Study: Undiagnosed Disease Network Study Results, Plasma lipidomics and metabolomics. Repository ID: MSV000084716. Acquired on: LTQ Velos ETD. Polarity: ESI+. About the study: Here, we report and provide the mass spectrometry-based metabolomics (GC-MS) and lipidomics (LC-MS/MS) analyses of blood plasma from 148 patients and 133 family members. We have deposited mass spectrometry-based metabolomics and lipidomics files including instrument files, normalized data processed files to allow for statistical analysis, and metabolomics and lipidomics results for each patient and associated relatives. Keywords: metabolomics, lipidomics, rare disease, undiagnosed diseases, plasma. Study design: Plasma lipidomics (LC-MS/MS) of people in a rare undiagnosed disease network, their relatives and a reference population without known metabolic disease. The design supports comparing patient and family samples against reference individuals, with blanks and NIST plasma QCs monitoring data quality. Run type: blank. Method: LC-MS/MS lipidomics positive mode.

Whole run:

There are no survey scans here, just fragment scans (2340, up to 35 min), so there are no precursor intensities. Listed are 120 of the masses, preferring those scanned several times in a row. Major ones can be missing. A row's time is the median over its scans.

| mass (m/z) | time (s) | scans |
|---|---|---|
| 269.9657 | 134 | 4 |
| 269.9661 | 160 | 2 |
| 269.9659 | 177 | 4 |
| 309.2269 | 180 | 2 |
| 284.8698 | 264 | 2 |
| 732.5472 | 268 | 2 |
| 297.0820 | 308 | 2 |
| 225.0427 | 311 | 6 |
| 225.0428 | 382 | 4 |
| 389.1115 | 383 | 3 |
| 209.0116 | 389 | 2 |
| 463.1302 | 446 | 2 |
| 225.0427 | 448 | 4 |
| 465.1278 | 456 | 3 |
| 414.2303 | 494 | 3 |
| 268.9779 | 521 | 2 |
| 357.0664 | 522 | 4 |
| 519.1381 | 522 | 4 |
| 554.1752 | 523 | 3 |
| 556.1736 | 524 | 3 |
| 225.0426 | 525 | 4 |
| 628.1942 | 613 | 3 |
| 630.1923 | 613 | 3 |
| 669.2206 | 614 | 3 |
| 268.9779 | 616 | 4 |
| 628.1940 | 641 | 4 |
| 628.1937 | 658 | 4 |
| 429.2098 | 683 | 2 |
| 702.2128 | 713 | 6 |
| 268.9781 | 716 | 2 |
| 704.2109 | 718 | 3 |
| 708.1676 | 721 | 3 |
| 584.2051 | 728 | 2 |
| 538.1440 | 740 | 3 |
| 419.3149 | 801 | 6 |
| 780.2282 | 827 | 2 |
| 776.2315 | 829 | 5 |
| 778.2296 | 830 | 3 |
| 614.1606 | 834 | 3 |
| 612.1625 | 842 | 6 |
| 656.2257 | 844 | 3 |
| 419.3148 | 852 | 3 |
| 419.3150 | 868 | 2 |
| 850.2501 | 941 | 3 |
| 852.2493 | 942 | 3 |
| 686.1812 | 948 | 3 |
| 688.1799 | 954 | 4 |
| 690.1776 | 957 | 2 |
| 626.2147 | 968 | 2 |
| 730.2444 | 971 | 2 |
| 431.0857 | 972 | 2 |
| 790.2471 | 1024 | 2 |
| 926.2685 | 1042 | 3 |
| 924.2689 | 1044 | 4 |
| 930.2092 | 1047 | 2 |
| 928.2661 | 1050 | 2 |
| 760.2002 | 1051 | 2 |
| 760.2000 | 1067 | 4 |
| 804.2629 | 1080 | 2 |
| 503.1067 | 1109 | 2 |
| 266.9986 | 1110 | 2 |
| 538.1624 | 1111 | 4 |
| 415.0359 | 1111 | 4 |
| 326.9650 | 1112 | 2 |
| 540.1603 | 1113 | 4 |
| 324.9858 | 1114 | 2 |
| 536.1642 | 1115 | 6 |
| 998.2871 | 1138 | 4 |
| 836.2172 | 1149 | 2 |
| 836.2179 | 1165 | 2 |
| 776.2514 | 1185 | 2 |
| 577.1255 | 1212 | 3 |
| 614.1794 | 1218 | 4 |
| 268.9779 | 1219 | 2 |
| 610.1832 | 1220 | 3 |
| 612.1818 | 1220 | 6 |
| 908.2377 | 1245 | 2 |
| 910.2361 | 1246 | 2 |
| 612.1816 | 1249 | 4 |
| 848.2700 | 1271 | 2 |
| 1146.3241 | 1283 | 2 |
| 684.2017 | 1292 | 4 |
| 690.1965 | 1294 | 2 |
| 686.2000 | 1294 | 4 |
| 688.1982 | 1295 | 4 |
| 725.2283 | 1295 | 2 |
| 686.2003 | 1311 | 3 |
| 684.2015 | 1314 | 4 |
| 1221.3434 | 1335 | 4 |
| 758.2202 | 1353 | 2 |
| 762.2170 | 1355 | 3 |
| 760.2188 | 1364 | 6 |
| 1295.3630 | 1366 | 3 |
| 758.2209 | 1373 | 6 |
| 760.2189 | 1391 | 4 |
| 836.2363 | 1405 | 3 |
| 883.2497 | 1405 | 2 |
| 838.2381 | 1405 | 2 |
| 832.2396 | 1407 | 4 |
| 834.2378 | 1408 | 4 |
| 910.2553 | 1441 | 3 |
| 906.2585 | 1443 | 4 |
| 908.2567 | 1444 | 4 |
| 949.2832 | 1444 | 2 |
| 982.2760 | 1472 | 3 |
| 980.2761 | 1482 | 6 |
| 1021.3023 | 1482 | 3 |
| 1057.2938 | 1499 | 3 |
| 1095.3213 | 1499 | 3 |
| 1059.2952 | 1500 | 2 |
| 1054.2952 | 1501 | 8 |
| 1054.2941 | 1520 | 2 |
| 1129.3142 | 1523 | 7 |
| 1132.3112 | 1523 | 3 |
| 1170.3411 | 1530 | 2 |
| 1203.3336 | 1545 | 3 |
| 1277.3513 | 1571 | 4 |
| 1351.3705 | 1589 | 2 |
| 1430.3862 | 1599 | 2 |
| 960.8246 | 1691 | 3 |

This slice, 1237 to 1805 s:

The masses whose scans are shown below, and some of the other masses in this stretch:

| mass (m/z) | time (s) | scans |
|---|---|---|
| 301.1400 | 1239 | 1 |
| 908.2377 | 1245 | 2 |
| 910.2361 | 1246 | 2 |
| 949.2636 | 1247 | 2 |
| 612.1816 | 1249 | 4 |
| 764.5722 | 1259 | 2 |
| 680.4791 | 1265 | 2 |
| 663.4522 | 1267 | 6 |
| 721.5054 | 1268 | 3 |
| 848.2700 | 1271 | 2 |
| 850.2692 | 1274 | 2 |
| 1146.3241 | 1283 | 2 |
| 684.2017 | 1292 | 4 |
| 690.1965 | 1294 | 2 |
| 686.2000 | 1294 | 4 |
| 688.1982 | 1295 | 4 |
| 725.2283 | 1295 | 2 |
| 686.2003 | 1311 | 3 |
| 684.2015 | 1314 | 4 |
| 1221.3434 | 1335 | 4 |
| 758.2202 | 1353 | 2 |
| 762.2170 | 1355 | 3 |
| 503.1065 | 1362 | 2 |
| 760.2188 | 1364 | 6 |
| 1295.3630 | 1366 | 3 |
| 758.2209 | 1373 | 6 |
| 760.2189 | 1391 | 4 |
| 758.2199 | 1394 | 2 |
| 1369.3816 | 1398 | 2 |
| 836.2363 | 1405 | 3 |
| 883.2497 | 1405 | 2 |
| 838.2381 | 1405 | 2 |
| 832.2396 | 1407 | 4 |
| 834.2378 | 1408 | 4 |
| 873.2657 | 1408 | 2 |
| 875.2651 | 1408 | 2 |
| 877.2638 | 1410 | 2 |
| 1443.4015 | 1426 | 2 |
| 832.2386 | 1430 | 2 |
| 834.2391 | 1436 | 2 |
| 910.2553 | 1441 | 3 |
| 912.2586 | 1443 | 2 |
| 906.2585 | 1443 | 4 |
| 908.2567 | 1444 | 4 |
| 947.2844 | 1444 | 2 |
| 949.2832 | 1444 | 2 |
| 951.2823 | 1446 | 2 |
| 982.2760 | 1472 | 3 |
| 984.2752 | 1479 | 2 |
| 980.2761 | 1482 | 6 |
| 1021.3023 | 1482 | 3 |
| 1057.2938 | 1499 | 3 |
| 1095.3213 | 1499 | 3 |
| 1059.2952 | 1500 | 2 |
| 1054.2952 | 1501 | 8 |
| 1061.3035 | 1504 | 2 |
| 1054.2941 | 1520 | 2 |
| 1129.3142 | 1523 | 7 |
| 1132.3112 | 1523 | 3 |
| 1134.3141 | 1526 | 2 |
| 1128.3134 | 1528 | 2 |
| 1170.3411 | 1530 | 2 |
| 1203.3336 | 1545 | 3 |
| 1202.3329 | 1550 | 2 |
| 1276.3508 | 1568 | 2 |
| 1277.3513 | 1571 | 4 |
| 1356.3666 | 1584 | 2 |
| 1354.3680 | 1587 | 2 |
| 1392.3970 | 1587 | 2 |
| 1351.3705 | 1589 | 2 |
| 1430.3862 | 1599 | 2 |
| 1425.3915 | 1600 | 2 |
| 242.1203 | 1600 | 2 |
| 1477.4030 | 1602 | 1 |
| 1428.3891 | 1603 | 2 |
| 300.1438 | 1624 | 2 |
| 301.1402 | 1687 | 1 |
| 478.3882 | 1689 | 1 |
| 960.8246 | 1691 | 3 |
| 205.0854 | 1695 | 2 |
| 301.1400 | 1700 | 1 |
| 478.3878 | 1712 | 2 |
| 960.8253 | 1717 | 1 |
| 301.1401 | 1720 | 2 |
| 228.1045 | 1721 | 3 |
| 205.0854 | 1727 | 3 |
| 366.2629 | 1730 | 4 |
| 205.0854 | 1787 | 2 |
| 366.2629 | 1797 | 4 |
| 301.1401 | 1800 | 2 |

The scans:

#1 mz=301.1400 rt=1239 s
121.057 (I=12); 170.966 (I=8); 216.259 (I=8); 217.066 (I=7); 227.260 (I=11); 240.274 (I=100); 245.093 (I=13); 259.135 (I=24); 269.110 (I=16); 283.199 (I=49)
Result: Composition C16H22NaO4+; not identified further. Another ion of the same compound would help confirm this.

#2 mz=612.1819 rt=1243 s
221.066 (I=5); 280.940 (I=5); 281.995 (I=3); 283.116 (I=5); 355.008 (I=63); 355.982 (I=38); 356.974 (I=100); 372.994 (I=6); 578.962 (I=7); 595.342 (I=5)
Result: Likely siloxane background ion. A better scan would help confirm this.

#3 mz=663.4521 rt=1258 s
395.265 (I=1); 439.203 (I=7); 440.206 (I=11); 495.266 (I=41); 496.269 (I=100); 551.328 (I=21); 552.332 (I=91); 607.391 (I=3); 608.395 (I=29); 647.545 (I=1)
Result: Assigned ions: 551.328 C34H48O4P+, 495.266 C30H40O4P+, 439.203 C26H32O4P+. Likely Tris(2,4-di-tert-butylphenyl)phosphate, CC(C)(C)c1ccc(OP(=O)(Oc2ccc(C(C)(C)C)cc2C(C)(C)C)Oc2ccc(C(C)(C)C)cc2C(C)(C)C)c(C(C)(C)C)c1 (C42H63O4P, [M+H]+). Class: Organic phosphoric acids and derivatives.
Candidates for C42H63O4P [M+H]+, with the chance of each: 0.82 Tris(2,4-di-tert-butylphenyl)phosphate, CC(C)(C)c1ccc(OP(=O)(Oc2ccc(C(C)(C)C)cc2C(C)(C)C)Oc2ccc(C(C)(C)C)cc2C(C)(C)C)c(C(C)(C)C)c1; 0.18 something else

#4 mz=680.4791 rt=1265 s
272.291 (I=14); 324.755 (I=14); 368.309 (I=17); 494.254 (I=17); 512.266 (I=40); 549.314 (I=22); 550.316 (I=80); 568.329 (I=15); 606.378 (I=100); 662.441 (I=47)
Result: Composition C42H67NO4P+; not identified further. Another ion of the same compound would help confirm this.

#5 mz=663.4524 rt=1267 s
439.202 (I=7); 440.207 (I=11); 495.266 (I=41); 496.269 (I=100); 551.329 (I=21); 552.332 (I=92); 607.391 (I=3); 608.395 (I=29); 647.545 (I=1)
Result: Likely Tris(2,4-di-tert-butylphenyl)phosphate, CC(C)(C)c1ccc(OP(=O)(Oc2ccc(C(C)(C)C)cc2C(C)(C)C)Oc2ccc(C(C)(C)C)cc2C(C)(C)C)c(C(C)(C)C)c1 (C42H63O4P, [M+H]+). Class: Organic phosphoric acids and derivatives.
Candidates for C42H63O4P [M+H]+, with the chance of each: 0.82 Tris(2,4-di-tert-butylphenyl)phosphate, CC(C)(C)c1ccc(OP(=O)(Oc2ccc(C(C)(C)C)cc2C(C)(C)C)Oc2ccc(C(C)(C)C)cc2C(C)(C)C)c(C(C)(C)C)c1; 0.18 something else

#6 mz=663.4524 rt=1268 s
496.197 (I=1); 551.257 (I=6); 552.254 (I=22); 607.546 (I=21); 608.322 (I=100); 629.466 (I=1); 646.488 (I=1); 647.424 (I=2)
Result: Composition C42H64O4P+; not identified further. A better scan would help confirm this. Some main peaks are unassigned, so the spectrum may be mixed.

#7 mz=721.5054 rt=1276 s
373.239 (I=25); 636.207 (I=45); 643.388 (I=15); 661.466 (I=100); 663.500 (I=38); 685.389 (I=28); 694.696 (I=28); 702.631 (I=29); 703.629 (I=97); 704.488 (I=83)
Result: Best ion formula, uncertain: C38H73O12+. A better scan would help confirm this.

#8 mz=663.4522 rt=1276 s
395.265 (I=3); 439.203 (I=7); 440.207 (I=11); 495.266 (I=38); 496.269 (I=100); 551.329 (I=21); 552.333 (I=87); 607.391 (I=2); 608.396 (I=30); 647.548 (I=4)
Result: Assigned ions: 551.329 C34H48O4P+, 495.266 C30H40O4P+. Likely Tris(2,4-di-tert-butylphenyl)phosphate, CC(C)(C)c1ccc(OP(=O)(Oc2ccc(C(C)(C)C)cc2C(C)(C)C)Oc2ccc(C(C)(C)C)cc2C(C)(C)C)c(C(C)(C)C)c1 (C42H63O4P, [M+H]+). Class: Organic phosphoric acids and derivatives.
Candidates for C42H63O4P [M+H]+, with the chance of each: 0.82 Tris(2,4-di-tert-butylphenyl)phosphate, CC(C)(C)c1ccc(OP(=O)(Oc2ccc(C(C)(C)C)cc2C(C)(C)C)Oc2ccc(C(C)(C)C)cc2C(C)(C)C)c(C(C)(C)C)c1; 0.18 something else

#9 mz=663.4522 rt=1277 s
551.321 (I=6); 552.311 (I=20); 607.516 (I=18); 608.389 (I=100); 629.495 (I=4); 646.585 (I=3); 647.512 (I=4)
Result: Composition C42H64O4P+; not identified further. A better scan would help confirm this. Some main peaks are unassigned, so the spectrum may be mixed.

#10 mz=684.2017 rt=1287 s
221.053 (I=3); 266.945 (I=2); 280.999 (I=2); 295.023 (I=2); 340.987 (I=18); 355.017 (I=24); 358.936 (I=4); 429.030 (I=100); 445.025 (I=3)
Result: Likely siloxane background ion. A better scan would help confirm this.

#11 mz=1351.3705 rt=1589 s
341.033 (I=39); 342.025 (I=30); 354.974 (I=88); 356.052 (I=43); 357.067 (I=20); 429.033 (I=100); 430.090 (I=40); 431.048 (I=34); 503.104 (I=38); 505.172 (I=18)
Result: Likely siloxane background ion. A better scan would help confirm this.

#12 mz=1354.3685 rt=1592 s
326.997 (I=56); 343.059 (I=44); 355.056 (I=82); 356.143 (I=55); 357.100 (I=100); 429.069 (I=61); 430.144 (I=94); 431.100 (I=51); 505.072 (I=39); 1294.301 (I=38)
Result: Likely siloxane background ion. A better scan would help confirm this.

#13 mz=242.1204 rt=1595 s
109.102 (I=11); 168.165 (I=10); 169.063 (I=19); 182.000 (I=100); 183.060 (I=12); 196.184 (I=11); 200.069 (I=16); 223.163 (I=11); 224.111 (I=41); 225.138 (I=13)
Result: Neutral losses: H2O to 224.111. Small ions: 109.102 C8H13+. Formula: undetermined. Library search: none.

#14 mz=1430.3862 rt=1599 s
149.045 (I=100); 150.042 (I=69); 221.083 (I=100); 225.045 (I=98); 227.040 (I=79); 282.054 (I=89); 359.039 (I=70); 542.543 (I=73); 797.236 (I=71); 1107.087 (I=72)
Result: Likely siloxane background ion. A better scan would help confirm this.

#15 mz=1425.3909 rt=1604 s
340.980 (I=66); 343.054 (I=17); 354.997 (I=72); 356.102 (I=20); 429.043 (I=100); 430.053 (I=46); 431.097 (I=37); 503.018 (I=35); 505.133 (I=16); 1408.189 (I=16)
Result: Likely siloxane background ion. A better scan would help confirm this.

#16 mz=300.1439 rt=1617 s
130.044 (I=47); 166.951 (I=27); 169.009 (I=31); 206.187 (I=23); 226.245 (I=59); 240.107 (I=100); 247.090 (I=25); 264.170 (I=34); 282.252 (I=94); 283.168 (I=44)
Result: Formula: undetermined. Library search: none.

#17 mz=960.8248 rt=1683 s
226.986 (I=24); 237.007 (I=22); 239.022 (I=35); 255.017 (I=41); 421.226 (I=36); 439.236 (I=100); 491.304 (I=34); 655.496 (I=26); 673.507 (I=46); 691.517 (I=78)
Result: Formula: undetermined. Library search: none.

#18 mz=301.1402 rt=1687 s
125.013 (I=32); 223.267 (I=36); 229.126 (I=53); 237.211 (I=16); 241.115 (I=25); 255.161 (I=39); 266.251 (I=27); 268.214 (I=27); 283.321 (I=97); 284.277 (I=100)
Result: Best ion formula, uncertain: C16H22NaO4+. A better scan would help confirm this.

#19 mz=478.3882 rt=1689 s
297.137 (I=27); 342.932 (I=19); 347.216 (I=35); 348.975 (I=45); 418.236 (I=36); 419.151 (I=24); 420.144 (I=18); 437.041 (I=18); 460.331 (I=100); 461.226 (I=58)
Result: Best ion formula, uncertain: C29H52NO4+. Some main peaks are unassigned, so the spectrum may be mixed.

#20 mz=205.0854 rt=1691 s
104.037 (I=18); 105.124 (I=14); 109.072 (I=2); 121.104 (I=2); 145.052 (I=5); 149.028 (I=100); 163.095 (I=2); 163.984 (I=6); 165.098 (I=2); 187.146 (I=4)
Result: Best ion formula, uncertain: C12H13O3+. Some main peaks are unassigned, so the spectrum may be mixed.

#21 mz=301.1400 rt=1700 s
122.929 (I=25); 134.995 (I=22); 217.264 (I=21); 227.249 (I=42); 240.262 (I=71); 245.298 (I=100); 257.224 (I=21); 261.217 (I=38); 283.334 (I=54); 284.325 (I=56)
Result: Best ion formula, uncertain: C16H22NaO4+. A better scan would help confirm this.

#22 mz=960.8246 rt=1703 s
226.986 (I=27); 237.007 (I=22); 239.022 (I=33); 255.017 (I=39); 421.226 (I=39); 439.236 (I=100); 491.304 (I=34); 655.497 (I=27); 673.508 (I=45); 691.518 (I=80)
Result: Formula: undetermined. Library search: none.

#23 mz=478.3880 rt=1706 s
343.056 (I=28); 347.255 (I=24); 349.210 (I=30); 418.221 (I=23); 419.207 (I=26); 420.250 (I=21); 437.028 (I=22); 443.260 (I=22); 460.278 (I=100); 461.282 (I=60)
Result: Best ion formula, uncertain: C29H52NO4+. Some main peaks are unassigned, so the spectrum may be mixed.

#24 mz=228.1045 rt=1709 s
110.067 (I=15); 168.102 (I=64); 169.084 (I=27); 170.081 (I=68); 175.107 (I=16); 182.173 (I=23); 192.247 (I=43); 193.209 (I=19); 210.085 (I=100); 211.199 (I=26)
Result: Formula: undetermined. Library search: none.

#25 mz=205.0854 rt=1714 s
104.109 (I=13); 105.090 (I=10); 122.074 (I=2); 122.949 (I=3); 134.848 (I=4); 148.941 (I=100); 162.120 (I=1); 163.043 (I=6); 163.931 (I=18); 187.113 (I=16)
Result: Composition C12H13O3+; not identified further. A better scan would help confirm this. Some main peaks are unassigned, so the spectrum may be mixed.

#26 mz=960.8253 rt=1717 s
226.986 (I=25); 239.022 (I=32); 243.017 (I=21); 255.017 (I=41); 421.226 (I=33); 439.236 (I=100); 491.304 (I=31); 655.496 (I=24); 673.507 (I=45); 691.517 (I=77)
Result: Formula: undetermined. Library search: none.

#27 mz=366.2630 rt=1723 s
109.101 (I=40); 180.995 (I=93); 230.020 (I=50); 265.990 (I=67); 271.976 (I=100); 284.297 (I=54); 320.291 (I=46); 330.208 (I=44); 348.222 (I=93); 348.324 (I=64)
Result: Best ion formula, uncertain: C21H36NO4+. A better scan would help confirm this.

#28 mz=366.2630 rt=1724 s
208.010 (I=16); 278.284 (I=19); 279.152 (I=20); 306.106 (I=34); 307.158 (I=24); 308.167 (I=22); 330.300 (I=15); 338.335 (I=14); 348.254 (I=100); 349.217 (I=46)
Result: Neutral losses: H2O to 348.254. Fragments: 348.254 C21H34NO3+, 278.284 C19H36N+. Best ion formula, uncertain: C21H36NO4+. Some main peaks are unassigned, so the spectrum may be mixed.

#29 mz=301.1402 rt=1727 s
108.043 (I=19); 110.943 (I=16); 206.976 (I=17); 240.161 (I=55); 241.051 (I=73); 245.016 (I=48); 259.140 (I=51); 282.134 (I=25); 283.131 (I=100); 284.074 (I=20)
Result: Neutral losses: H2O to 283.131. Best ion formula, uncertain: C16H22NaO4+. A better scan would help confirm this.

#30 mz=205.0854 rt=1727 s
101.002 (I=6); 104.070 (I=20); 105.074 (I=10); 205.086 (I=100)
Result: Composition C12H13O3+; not identified further. A better scan would help confirm this.

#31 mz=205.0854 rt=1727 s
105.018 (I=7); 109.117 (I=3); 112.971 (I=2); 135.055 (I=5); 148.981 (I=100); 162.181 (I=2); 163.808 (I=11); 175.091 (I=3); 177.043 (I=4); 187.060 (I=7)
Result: Composition C12H13O3+; not identified further. A better scan would help confirm this. Some main peaks are unassigned, so the spectrum may be mixed.

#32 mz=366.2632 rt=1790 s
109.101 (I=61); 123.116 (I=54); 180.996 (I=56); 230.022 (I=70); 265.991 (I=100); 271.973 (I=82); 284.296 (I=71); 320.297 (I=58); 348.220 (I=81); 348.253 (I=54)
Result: Neutral losses: H2O to 348.253. Best ion formula, uncertain: C21H36NO4+.

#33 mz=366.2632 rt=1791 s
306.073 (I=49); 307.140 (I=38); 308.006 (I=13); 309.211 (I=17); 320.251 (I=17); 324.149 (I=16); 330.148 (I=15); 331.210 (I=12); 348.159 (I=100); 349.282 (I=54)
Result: Best ion formula, uncertain: C21H36NO4+. A better scan would help confirm this. Some main peaks are unassigned, so the spectrum may be mixed.

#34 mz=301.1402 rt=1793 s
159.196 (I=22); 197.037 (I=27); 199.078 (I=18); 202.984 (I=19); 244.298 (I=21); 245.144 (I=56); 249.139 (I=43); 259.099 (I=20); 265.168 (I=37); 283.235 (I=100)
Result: Best ion formula, uncertain: C16H22NaO4+. A better scan would help confirm this.

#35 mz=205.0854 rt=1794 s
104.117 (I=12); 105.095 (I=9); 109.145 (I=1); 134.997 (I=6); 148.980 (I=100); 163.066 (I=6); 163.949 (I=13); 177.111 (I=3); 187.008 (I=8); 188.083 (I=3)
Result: Composition C12H13O3+; not identified further. A better scan would help confirm this. Some main peaks are unassigned, so the spectrum may be mixed.

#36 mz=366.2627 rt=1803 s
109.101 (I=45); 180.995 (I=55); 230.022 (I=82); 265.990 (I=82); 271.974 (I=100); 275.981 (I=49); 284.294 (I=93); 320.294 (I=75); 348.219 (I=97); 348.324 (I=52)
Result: Best ion formula, uncertain: C21H36NO4+. A better scan would help confirm this.

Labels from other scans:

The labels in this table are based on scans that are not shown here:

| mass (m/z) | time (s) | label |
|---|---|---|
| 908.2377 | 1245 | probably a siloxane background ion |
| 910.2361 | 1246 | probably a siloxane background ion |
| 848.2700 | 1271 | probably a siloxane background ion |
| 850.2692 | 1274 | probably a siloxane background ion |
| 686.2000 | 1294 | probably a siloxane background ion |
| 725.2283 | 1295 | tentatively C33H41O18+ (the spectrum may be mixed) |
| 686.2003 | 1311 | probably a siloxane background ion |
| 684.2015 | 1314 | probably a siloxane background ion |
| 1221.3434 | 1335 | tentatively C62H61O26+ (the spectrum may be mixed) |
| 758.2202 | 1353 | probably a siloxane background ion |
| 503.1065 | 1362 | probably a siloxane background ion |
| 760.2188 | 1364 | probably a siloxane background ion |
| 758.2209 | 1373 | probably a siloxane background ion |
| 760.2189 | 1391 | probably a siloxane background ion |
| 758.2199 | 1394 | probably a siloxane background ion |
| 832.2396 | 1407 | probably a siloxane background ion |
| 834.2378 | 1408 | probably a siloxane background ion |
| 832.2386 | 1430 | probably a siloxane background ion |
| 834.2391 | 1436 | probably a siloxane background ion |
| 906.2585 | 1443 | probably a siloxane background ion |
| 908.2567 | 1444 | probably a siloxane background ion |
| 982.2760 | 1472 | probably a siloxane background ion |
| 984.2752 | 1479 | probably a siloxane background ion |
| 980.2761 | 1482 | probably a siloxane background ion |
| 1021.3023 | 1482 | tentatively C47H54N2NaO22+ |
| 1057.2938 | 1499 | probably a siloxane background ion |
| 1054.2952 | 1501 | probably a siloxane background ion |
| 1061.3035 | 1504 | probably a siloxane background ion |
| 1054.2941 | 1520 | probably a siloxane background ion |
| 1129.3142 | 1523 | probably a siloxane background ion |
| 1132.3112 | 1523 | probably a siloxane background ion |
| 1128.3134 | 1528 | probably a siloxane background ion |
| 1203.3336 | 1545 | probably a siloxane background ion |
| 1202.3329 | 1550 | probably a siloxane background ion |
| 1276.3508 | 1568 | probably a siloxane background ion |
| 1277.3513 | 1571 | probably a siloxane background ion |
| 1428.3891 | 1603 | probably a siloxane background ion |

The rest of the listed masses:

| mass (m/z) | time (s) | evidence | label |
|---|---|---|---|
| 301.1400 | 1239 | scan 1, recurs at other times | probably C16H22NaO4+ (perhaps background, or a peak's tail) |
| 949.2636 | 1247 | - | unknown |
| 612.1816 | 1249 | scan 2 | probably a siloxane background ion |
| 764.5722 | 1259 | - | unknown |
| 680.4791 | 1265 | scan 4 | probably C42H67NO4P+ |
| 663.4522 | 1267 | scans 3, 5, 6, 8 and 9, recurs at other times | likely Tris(2,4-di-tert-butylphenyl)phosphate, C42H63O4P [M+H]+, usually a lab contaminant (perhaps background, or a peak's tail) |
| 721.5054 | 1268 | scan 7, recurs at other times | tentatively C38H73O12+ (perhaps background, or a peak's tail) |
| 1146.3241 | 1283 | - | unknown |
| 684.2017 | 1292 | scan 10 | probably a siloxane background ion |
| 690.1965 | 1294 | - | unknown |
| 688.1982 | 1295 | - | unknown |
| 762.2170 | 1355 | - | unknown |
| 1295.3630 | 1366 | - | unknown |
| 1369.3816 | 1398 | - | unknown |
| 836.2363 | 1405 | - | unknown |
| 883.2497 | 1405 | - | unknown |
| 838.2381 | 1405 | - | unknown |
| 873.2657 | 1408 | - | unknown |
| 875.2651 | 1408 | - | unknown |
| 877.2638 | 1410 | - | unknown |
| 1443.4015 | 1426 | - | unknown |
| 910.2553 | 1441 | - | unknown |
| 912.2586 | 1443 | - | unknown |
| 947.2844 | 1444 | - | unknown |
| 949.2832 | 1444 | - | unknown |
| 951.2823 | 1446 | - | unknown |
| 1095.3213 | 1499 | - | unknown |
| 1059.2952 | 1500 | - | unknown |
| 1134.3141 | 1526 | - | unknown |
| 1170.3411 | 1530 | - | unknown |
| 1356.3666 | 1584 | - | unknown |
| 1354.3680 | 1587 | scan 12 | probably a siloxane background ion |
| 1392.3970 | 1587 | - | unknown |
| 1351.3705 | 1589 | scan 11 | probably a siloxane background ion |
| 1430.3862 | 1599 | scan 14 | probably a siloxane background ion |
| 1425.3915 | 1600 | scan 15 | probably a siloxane background ion |
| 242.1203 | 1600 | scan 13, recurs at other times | unknown (perhaps background, or a peak's tail) |
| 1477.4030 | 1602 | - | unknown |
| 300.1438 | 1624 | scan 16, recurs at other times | unknown (perhaps background, or a peak's tail) |
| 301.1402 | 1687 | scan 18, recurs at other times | tentatively C16H22NaO4+ (perhaps background, or a peak's tail) |
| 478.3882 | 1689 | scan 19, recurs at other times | tentatively C29H52NO4+ (the spectrum may be mixed) (perhaps background, or a peak's tail) |
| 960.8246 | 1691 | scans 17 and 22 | unknown |
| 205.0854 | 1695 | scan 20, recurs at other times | tentatively C12H13O3+ (the spectrum may be mixed) (perhaps background, or a peak's tail) |
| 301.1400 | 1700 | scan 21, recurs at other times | tentatively C16H22NaO4+ (perhaps background, or a peak's tail) |
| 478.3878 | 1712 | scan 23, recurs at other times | tentatively C29H52NO4+ (the spectrum may be mixed) (perhaps background, or a peak's tail) |
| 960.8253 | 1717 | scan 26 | unknown |
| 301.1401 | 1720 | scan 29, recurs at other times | tentatively C16H22NaO4+ (perhaps background, or a peak's tail) |
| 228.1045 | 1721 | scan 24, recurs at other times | unknown (perhaps background, or a peak's tail) |
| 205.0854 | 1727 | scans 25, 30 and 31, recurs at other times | probably C12H13O3+ (the spectrum may be mixed) (perhaps background, or a peak's tail) |
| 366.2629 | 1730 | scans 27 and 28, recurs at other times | tentatively C21H36NO4+ (perhaps background, or a peak's tail) |
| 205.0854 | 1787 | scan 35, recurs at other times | probably C12H13O3+ (the spectrum may be mixed) (perhaps background, or a peak's tail) |
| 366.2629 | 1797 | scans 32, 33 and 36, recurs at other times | tentatively C21H36NO4+ (perhaps background, or a peak's tail) |
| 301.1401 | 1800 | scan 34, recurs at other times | tentatively C16H22NaO4+ (perhaps background, or a peak's tail) |